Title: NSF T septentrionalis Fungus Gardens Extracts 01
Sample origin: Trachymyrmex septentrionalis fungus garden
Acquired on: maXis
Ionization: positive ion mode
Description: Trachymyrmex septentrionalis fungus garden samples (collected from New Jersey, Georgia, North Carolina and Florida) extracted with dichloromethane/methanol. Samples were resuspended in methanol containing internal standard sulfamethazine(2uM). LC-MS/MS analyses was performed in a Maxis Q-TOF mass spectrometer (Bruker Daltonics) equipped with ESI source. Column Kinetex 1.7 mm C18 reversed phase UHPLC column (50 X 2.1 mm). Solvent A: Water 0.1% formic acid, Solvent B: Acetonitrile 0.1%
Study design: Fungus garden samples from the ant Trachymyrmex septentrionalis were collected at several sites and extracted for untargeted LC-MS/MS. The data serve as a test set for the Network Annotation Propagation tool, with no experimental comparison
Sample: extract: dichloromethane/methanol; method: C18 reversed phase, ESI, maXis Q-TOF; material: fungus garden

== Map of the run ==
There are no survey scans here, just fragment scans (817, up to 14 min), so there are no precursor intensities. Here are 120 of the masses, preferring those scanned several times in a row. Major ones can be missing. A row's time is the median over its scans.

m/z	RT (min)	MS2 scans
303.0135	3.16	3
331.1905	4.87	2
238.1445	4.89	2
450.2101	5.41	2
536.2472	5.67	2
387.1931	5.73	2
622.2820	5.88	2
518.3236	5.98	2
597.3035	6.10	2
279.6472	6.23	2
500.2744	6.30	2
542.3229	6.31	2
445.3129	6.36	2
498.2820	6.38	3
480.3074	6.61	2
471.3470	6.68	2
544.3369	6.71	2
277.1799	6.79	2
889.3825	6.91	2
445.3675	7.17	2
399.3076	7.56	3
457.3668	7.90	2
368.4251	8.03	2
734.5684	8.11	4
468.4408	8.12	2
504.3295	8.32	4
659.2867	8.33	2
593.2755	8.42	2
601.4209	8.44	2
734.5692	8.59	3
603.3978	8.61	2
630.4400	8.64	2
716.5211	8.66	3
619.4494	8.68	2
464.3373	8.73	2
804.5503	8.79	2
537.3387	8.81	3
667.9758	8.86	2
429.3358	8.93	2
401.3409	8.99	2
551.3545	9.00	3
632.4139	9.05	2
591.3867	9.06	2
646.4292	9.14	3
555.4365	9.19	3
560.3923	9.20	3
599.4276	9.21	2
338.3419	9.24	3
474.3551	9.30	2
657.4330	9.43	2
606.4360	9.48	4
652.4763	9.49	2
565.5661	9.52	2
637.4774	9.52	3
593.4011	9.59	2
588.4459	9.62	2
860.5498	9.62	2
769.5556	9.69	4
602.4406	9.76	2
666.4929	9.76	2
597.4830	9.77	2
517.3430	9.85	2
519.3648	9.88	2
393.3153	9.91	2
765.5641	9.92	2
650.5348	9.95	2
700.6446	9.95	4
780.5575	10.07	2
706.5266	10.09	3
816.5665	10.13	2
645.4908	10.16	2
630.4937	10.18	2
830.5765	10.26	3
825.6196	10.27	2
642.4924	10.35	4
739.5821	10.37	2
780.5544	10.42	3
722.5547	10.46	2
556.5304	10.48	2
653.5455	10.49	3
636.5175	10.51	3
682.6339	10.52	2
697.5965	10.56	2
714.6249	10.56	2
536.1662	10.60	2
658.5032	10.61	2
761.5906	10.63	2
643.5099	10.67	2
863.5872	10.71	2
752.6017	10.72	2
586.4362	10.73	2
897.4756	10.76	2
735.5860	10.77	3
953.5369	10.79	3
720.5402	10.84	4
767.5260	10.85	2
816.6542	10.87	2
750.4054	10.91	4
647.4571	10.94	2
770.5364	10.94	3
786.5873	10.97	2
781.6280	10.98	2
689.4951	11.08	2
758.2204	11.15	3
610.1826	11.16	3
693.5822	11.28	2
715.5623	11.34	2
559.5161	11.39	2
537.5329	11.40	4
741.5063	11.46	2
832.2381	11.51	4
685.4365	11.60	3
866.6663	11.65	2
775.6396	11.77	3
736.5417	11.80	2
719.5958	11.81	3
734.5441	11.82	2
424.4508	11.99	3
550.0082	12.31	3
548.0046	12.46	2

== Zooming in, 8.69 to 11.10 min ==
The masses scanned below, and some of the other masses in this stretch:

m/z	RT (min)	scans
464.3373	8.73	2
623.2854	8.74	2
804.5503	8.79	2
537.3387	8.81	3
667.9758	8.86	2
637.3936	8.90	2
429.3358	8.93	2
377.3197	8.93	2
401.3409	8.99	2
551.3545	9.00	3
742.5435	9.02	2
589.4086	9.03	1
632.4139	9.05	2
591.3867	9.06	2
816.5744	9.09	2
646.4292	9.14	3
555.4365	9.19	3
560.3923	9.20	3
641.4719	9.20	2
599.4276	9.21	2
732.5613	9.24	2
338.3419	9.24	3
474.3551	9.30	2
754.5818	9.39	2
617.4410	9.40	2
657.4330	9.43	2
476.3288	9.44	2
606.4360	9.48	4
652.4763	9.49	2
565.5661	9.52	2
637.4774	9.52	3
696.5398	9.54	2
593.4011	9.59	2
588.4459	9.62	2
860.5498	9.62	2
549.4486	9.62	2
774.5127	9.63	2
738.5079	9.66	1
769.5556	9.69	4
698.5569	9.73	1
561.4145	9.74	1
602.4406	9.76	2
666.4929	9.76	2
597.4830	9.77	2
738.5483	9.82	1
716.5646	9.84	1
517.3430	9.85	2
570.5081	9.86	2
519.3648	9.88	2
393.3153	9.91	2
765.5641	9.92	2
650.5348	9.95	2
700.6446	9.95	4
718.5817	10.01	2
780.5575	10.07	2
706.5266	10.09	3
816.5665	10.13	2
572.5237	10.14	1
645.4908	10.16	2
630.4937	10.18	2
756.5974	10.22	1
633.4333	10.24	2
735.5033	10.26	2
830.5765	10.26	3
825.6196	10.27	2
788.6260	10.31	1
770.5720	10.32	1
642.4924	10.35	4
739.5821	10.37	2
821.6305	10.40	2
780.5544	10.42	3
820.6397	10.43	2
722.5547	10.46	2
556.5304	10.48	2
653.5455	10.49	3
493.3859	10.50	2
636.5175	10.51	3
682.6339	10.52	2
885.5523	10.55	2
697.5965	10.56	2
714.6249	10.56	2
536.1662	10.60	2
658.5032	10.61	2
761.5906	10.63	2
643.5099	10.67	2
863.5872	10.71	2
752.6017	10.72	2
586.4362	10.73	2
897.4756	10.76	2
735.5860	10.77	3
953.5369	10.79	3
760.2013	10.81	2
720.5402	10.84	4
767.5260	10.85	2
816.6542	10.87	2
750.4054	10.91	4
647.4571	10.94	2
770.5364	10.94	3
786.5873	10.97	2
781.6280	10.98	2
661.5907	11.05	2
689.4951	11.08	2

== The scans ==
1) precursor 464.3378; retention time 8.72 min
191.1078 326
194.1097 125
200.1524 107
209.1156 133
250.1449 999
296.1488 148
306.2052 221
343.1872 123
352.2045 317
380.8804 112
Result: Tentative composition C27H46NO5+. A better scan would help confirm this.

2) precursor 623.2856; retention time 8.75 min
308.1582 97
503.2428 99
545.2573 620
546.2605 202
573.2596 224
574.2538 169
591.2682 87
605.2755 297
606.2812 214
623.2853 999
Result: Likely formula C36H38N4O6 ([M+H]+, ion C36H39N4O6+).

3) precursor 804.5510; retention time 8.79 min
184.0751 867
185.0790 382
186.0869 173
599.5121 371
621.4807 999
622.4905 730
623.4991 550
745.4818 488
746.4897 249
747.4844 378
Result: A weak lead: PC 38:7, C46H78NO8P, [M+H]+. Estimated probability 0.57.
Peak assignments:
- m/z 184.0751 C12H10NO+
- m/z 623.4991 C34H72O7P+ (loss of C12H7NO)
- m/z 745.4818 C43H70O8P+ (loss of C3H9N)
- m/z 746.4897 C43H71O8P+•
- m/z 747.4844 C42H70NO8P+•

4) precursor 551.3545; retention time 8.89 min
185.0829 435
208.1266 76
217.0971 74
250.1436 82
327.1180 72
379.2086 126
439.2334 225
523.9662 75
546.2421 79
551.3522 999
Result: Tentative composition C29H52NaO8+. A better scan would help confirm this.

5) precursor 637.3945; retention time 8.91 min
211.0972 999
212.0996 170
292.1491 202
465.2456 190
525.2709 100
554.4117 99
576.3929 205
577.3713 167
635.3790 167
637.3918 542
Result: Tentative composition C35H57O10+. Estimated probability 0.85.
Peak assignments:
- m/z 211.0972 C11H15O4+
- m/z 465.2456 C25H37O8+ (loss of C10H20O2)
- m/z 525.2709 C27H41O10+ (loss of C8H16)
- m/z 577.3713 C33H53O8+ (loss of C2H4O2)
- m/z 637.3918 C35H57O10+ (precursor)

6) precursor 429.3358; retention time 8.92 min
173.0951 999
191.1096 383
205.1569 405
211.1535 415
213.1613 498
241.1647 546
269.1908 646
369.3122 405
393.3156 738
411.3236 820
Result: The ion is C28H45O3+. Much of the strong signal is not assigned to this ion.

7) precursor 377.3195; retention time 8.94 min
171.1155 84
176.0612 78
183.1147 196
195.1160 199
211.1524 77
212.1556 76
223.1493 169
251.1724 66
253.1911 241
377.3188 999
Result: Tentative composition C28H41+. A better scan would help confirm this.

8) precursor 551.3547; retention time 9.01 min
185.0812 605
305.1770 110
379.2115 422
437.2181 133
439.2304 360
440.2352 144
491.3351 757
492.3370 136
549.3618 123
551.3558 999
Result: Tentative composition C29H52NaO8+. A better scan would help confirm this.

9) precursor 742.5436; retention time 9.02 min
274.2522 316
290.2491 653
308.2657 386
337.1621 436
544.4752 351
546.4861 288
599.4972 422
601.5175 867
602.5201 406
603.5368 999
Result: Tentative composition C41H76NO10+. A better scan would help confirm this.

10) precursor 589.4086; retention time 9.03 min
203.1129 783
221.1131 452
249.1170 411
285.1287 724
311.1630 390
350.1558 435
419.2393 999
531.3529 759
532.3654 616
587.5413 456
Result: Tentative composition C35H57O7+. A better scan would help confirm this. Much of the strong signal is not assigned to this ion.

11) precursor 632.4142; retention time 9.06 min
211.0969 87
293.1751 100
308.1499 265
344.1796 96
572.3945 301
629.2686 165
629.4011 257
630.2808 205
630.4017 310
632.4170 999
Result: Tentative composition C36H58NO8+. A better scan would help confirm this.

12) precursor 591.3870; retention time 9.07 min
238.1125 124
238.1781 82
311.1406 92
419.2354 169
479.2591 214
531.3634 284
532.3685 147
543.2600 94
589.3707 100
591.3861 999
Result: Tentative composition C32H56NaO8+.

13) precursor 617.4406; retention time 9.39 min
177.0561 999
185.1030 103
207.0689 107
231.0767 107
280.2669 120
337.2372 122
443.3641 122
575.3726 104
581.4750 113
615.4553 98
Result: Tentative composition C37H61O7+. This ion alone may not settle the call.

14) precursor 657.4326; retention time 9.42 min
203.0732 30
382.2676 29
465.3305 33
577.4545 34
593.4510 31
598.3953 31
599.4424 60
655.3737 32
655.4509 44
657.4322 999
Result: Tentative composition C37H62NaO8+. This ion alone may not settle the call.

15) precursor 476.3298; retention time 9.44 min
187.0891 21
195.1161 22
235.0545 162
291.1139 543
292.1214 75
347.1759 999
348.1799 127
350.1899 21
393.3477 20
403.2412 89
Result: [M+NH4]+ of C28H43O3P; best candidate, uncertain: bis(2,4-ditert-butylphenyl) hydrogen phosphite, CC(C)(C)c1ccc(OP(O)Oc2ccc(C(C)(C)C)cc2C(C)(C)C)c(C(C)(C)C)c1. Estimated probability 0.56. Likely class: Benzene and substituted derivatives.
Candidates for C28H43O3P [M+NH4]+, with the chance of each:
- bis(2,4-ditert-butylphenyl) hydrogen phosphite, CC(C)(C)c1ccc(OP(O)Oc2ccc(C(C)(C)C)cc2C(C)(C)C)c(C(C)(C)C)c1: 56%
- not listed: 44%
Peak assignments:
- m/z 291.1139 C16H20O3P+ (loss of C12H27N)
- m/z 347.1759 C20H28O3P+ (loss of C8H19N)
- m/z 403.2412 C24H36O3P+ (loss of C4H11N)

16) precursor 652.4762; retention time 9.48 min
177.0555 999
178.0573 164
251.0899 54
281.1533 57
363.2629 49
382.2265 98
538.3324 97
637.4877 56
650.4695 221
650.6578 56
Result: Tentative composition C37H66NO8+. A better scan would help confirm this.

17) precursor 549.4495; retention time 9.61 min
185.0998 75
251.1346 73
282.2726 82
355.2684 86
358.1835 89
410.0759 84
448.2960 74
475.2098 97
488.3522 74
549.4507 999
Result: Tentative composition C32H62NaO5+. This ion alone may not settle the call.

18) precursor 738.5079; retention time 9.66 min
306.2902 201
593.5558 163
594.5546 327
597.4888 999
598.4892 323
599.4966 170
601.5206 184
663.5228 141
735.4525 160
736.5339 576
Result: Tentative composition C41H73NO8P+.

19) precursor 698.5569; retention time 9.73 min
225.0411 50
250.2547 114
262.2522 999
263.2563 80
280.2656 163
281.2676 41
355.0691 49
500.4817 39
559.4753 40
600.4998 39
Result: Likely formula C40H75NO8 ([M+H]+, ion C40H76NO8+). Estimated probability 0.97. Likely class: Sphingolipids.
Peak assignments:
- m/z 262.2522 C18H32N+

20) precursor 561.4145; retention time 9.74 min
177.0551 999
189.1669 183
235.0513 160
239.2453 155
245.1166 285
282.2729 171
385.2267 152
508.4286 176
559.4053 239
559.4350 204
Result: The ion is C34H57O6+. Much of the strong signal is not assigned to this ion.

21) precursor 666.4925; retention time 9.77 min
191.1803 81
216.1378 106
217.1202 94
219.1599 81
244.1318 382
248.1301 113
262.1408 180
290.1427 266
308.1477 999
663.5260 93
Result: Tentative composition C38H68NO8+. This ion alone may not settle the call. Estimated probability 0.75.
Peak assignments:
- m/z 216.1378 C14H18NO+
- m/z 219.1599 C11H23O4+
- m/z 244.1318 C15H18NO2+
- m/z 308.1477 C16H22NO5+

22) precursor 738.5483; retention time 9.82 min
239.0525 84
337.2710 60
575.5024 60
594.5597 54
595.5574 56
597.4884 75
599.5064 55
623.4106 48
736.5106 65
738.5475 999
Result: A weak lead: HexCer 34:1;O3, C40H77NO9, [M+Na]+. This ion alone may not settle the call. Estimated probability 0.69.
Peak assignments:
- m/z 239.0525 C9H12NaO6+
- m/z 337.2710 C19H38NaO3+
- m/z 597.4884 C39H65O4+
- m/z 623.4106 C33H60NaO9+ (loss of C7H17N)
- m/z 738.5475 C40H77NNaO9+ (precursor)

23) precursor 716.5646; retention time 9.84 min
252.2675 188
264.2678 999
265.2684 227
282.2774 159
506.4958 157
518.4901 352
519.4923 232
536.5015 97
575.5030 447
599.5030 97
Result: Comes out with scan 22, and the two masses fit one molecule, C40H77NO9, as [M+Na]+ there and [M+H]+ here. Likely the lipid HexCer 34:1;O3 (C40H77NO9, [M+H]+). Estimated probability 0.74.
Peak assignments:
- m/z 252.2675 C17H34N+
- m/z 264.2678 C18H34N+
- m/z 519.4923 C38H63+
- m/z 536.5015 C34H66NO3+ (loss of C6H12O6)
- m/z 575.5030 C37H67O4+
- m/z 599.5030 C39H67O4+

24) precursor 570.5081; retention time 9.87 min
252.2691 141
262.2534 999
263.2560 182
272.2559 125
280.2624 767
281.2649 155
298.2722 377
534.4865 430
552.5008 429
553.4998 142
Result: Likely formula C34H67NO5 ([M+H]+, ion C34H68NO5+). Estimated probability 0.93.
Peak assignments:
- m/z 252.2691 C17H34N+
- m/z 262.2534 C18H32N+
- m/z 280.2624 C18H34NO+
- m/z 534.4865 C34H64NO3+ (loss of 2 H2O)
- m/z 552.5008 C34H66NO4+ (loss of H2O)

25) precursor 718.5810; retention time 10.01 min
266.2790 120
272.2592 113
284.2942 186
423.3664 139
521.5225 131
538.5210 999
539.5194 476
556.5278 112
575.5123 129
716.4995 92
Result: Likely formula C40H79NO9 ([M+H]+, ion C40H80NO9+). Estimated probability 0.92.
Peak assignments:
- m/z 272.2592 C16H34NO2+
- m/z 284.2942 C18H38NO+
- m/z 538.5210 C34H68NO3+ (loss of C6H12O6)
- m/z 539.5194 C38H67O+
- m/z 556.5278 C34H70NO4+ (loss of C6H10O5)

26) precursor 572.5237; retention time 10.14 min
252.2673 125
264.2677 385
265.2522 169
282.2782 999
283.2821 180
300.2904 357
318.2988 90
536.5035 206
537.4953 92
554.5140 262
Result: The ion is C34H70NO5+. Estimated probability 1.00.
Peak assignments:
- m/z 252.2673 C17H34N+
- m/z 264.2677 C18H34N+
- m/z 265.2522 C18H33O+
- m/z 282.2782 C18H36NO+
- m/z 300.2904 C18H38NO2+
- m/z 318.2988 C18H40NO3+
- m/z 536.5035 C34H66NO3+ (loss of 2 H2O)
- m/z 554.5140 C34H68NO4+ (loss of H2O)

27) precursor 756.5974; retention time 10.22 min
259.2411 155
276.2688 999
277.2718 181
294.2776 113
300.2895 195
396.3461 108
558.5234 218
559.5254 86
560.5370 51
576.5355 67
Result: Likely formula C43H81NO9 ([M+H]+, ion C43H82NO9+). Estimated probability 1.00.
Peak assignments:
- m/z 259.2411 C19H31+
- m/z 276.2688 C19H34N+
- m/z 294.2776 C19H36NO+
- m/z 300.2895 C18H38NO2+
- m/z 396.3461 C24H46NO3+
- m/z 558.5234 C37H68NO2+ (loss of C6H14O7)
- m/z 560.5370 C37H70NO2+ (loss of C6H12O7)
- m/z 576.5355 C37H70NO3+ (loss of C6H12O6)

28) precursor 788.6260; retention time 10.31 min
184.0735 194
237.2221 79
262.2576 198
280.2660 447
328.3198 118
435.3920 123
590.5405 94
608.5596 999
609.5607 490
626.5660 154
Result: Likely formula C44H85NO10 ([M+H]+, ion C44H86NO10+). Estimated probability 0.79. Likely class: Fatty Acyls.
Peak assignments:
- m/z 237.2221 C16H29O+
- m/z 328.3198 C20H42NO2+
- m/z 608.5596 C38H74NO4+ (loss of C6H12O6)

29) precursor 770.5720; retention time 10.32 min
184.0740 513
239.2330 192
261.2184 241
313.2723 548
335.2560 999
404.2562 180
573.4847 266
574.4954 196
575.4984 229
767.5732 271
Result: Precursor ion composition C43H81NO8P+; no structure assigned.
Peak assignments:
- m/z 184.0740 C5H15NO4P+
- m/z 313.2723 C19H37O3+
- m/z 573.4847 C37H65O4+ (loss of C6H16NO4P)

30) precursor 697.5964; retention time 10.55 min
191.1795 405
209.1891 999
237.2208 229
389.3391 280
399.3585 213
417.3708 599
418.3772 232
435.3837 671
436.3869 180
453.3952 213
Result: Likely formula C42H80O7 ([M+H]+, ion C42H81O7+). Estimated probability 0.95.
Peak assignments:
- m/z 191.1795 C14H23+
- m/z 209.1891 C14H25O+
- m/z 237.2208 C16H29O+
- m/z 435.3837 C28H51O3+
- m/z 453.3952 C28H53O4+

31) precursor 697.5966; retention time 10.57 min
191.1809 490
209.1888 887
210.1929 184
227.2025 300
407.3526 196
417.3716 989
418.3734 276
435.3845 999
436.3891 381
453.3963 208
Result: Likely formula C42H80O7 ([M+H]+, ion C42H81O7+).

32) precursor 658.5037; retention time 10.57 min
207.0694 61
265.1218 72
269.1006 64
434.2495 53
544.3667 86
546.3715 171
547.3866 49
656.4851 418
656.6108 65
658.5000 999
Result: Tentative composition C38H69NNaO6+. This ion alone may not settle the call.

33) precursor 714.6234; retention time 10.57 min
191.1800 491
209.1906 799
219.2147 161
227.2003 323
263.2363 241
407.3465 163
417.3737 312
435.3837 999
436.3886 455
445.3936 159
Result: Comes out with scan 30, and together they fit one molecule, C42H80O7, as [M+H]+ there and [M+NH4]+ here. So this ion is probably C42H84NO7+.
Peak assignments:
- m/z 191.1800 C14H23+
- m/z 209.1906 C14H25O+
- m/z 227.2003 C14H27O2+
- m/z 263.2363 C18H31O+

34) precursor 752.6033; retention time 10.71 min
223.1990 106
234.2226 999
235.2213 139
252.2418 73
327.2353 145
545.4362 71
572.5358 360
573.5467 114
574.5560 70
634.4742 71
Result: The ion is C44H82NO8+.

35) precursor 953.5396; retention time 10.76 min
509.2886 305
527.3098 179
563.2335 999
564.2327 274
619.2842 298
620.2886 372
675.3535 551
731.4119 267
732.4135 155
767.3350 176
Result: Tentative composition C56H74N4NaO8+. This ion alone may not settle the call. Estimated probability 0.51.
Peak assignments:
- m/z 563.2335 C29H36N2NaO8+
- m/z 619.2842 C41H40NaO4+
- m/z 620.2886 C39H39N3NaO3+
- m/z 731.4119 C43H56N4NaO5+
- m/z 732.4135 C47H55N3NaO3+

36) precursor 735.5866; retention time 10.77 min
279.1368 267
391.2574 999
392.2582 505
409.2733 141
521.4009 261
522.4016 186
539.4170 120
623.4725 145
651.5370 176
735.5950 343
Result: Tentative composition C43H79N2O7+. Estimated probability 0.59.
Peak assignments:
- m/z 279.1368 C19H19O2+
- m/z 391.2574 C22H35N2O4+
- m/z 392.2582 C26H34NO2+
- m/z 522.4016 C30H54N2O5+•
- m/z 539.4170 C31H57NO6+•
- m/z 623.4725 C36H65NO7+•
- m/z 735.5950 C43H79N2O7+ (precursor)

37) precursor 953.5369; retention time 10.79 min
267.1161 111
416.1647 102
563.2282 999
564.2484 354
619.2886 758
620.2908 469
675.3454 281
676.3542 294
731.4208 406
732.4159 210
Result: Tentative composition C56H74N4NaO8+. This ion alone may not settle the call. Estimated probability 0.65.
Peak assignments:
- m/z 267.1161 C21H15+
- m/z 416.1647 C29H22NO2+
- m/z 676.3542 C36H51N3NaO8+

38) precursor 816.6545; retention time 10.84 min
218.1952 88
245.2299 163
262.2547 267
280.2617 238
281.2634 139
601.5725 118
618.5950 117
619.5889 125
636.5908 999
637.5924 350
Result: Likely the lipid HexCer 40:1;O4 (C46H89NO10, [M+H]+). Estimated probability 0.74.
Peak assignments:
- m/z 618.5950 C44H76N+
- m/z 636.5908 C40H78NO4+ (loss of C6H12O6)

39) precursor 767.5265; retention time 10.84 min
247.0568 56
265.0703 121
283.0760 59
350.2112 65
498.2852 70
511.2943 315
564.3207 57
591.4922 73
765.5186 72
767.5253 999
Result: Tentative composition C41H76NaO11+. This ion alone may not settle the call.

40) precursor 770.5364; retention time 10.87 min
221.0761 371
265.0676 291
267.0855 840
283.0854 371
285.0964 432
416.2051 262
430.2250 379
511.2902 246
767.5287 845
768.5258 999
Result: Tentative composition C42H77NO9P+. This ion alone may not settle the call.

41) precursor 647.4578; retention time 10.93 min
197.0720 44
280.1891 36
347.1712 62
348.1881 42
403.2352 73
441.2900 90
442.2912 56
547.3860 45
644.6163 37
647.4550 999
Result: Tentative composition C42H64O3P+. A better scan would help confirm this.

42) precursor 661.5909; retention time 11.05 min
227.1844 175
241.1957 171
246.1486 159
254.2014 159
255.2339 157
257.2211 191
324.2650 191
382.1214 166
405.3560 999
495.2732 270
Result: Tentative composition C46H77O2+. Much of the strong signal is not assigned to this ion.

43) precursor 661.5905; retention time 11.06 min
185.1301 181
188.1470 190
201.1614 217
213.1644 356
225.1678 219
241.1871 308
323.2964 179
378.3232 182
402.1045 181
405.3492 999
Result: Tentative composition C46H77O2+. Much of the strong signal is not assigned to this ion.

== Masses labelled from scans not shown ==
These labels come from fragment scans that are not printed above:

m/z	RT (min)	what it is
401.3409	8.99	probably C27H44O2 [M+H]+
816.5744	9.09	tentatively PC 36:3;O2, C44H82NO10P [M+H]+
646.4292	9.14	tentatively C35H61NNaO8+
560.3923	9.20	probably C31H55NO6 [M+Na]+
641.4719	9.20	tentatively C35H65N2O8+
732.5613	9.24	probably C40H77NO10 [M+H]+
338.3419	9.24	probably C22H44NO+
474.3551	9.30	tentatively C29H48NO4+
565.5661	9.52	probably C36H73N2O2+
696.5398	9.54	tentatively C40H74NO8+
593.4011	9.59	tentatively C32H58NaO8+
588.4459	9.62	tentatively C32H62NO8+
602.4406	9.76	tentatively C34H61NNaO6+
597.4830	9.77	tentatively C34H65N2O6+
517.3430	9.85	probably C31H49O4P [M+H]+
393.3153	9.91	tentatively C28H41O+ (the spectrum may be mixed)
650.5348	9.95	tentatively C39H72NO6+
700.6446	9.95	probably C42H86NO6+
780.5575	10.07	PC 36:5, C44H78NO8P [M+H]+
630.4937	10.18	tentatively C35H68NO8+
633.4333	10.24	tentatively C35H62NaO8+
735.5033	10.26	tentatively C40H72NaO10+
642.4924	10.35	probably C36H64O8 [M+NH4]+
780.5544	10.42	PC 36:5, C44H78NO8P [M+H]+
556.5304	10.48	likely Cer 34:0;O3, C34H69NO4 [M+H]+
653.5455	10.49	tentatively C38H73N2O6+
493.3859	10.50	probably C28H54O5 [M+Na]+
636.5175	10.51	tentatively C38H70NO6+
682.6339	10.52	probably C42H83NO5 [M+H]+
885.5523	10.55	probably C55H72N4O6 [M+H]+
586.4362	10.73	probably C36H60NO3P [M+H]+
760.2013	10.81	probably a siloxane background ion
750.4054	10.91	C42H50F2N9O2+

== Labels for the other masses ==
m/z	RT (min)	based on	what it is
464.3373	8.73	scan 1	tentatively C27H46NO5+
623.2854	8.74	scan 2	probably C36H38N4O6 [M+H]+
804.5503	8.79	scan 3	tentatively PC 38:7, C46H78NO8P [M+H]+
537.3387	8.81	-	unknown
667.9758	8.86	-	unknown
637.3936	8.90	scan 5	tentatively C35H57O10+
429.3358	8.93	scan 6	probably C28H45O3+ (the spectrum may be mixed)
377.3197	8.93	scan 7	tentatively C28H41+
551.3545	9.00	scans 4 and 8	tentatively C29H52NaO8+
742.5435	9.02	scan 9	tentatively C41H76NO10+
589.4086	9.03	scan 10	tentatively C35H57O7+ (the spectrum may be mixed)
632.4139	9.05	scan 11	tentatively C36H58NO8+
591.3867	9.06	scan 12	tentatively C32H56NaO8+
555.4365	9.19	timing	probably [M+NH4]+ of the molecule that gives 560.3923 (C31H55NO6)
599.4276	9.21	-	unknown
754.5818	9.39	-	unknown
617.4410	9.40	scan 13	tentatively C37H61O7+
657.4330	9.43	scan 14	tentatively C37H62NaO8+
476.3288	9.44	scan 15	tentatively bis(2,4-ditert-butylphenyl) hydrogen phosphite, C28H43O3P [M+NH4]+, usually a lab contaminant
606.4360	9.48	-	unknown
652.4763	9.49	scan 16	tentatively C37H66NO8+
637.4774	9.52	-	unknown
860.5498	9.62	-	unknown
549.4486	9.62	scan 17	tentatively C32H62NaO5+
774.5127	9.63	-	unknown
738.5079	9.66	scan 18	tentatively C41H73NO8P+
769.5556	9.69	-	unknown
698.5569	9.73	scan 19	probably C40H75NO8 [M+H]+
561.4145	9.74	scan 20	probably C34H57O6+ (the spectrum may be mixed)
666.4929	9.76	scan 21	tentatively C38H68NO8+
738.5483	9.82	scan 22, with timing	probably [M+Na]+ of the molecule that gives 716.5646 (likely HexCer 34:1;O3)
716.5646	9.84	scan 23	likely HexCer 34:1;O3, C40H77NO9 [M+H]+
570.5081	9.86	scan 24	probably C34H67NO5 [M+H]+
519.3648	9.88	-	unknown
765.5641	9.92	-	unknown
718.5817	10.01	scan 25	probably C40H79NO9 [M+H]+
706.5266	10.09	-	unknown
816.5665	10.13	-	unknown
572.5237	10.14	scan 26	C34H70NO5+
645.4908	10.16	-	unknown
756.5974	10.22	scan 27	probably C43H81NO9 [M+H]+
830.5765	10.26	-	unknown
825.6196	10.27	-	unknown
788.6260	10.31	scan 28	probably C44H85NO10 [M+H]+
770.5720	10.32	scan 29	C43H81NO8P+
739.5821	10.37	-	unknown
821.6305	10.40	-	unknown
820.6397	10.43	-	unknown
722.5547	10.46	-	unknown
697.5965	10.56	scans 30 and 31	probably C42H80O7 [M+H]+
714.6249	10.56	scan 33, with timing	probably [M+NH4]+ of the molecule that gives 697.5965 (C42H80O7)
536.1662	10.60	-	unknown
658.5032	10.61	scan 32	tentatively C38H69NNaO6+
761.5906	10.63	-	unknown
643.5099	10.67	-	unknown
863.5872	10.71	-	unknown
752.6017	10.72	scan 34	probably C44H82NO8+
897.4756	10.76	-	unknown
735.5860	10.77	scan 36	tentatively C43H79N2O7+
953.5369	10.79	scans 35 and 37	tentatively C56H74N4NaO8+
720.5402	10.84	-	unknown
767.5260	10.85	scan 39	tentatively C41H76NaO11+
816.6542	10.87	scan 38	likely HexCer 40:1;O4, C46H89NO10 [M+H]+
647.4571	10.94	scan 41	tentatively C42H64O3P+
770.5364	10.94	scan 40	tentatively C42H77NO9P+
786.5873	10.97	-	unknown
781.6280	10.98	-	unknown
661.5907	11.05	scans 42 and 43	tentatively C46H77O2+ (the spectrum may be mixed)
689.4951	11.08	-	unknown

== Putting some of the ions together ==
- At 9.20 min, 2 masses probably come from one molecule, C31H55NO6: 560.3923 [M+Na]+ and 555.4365 [M+NH4]+.
- At 9.84 min, 2 masses probably come from one molecule, likely HexCer 34:1;O3 (C40H77NO9): 716.5646 [M+H]+ and 738.5483 [M+Na]+.
- At 10.56 min, 2 masses probably come from one molecule, C42H80O7: 697.5965 [M+H]+ and 714.6249 [M+NH4]+.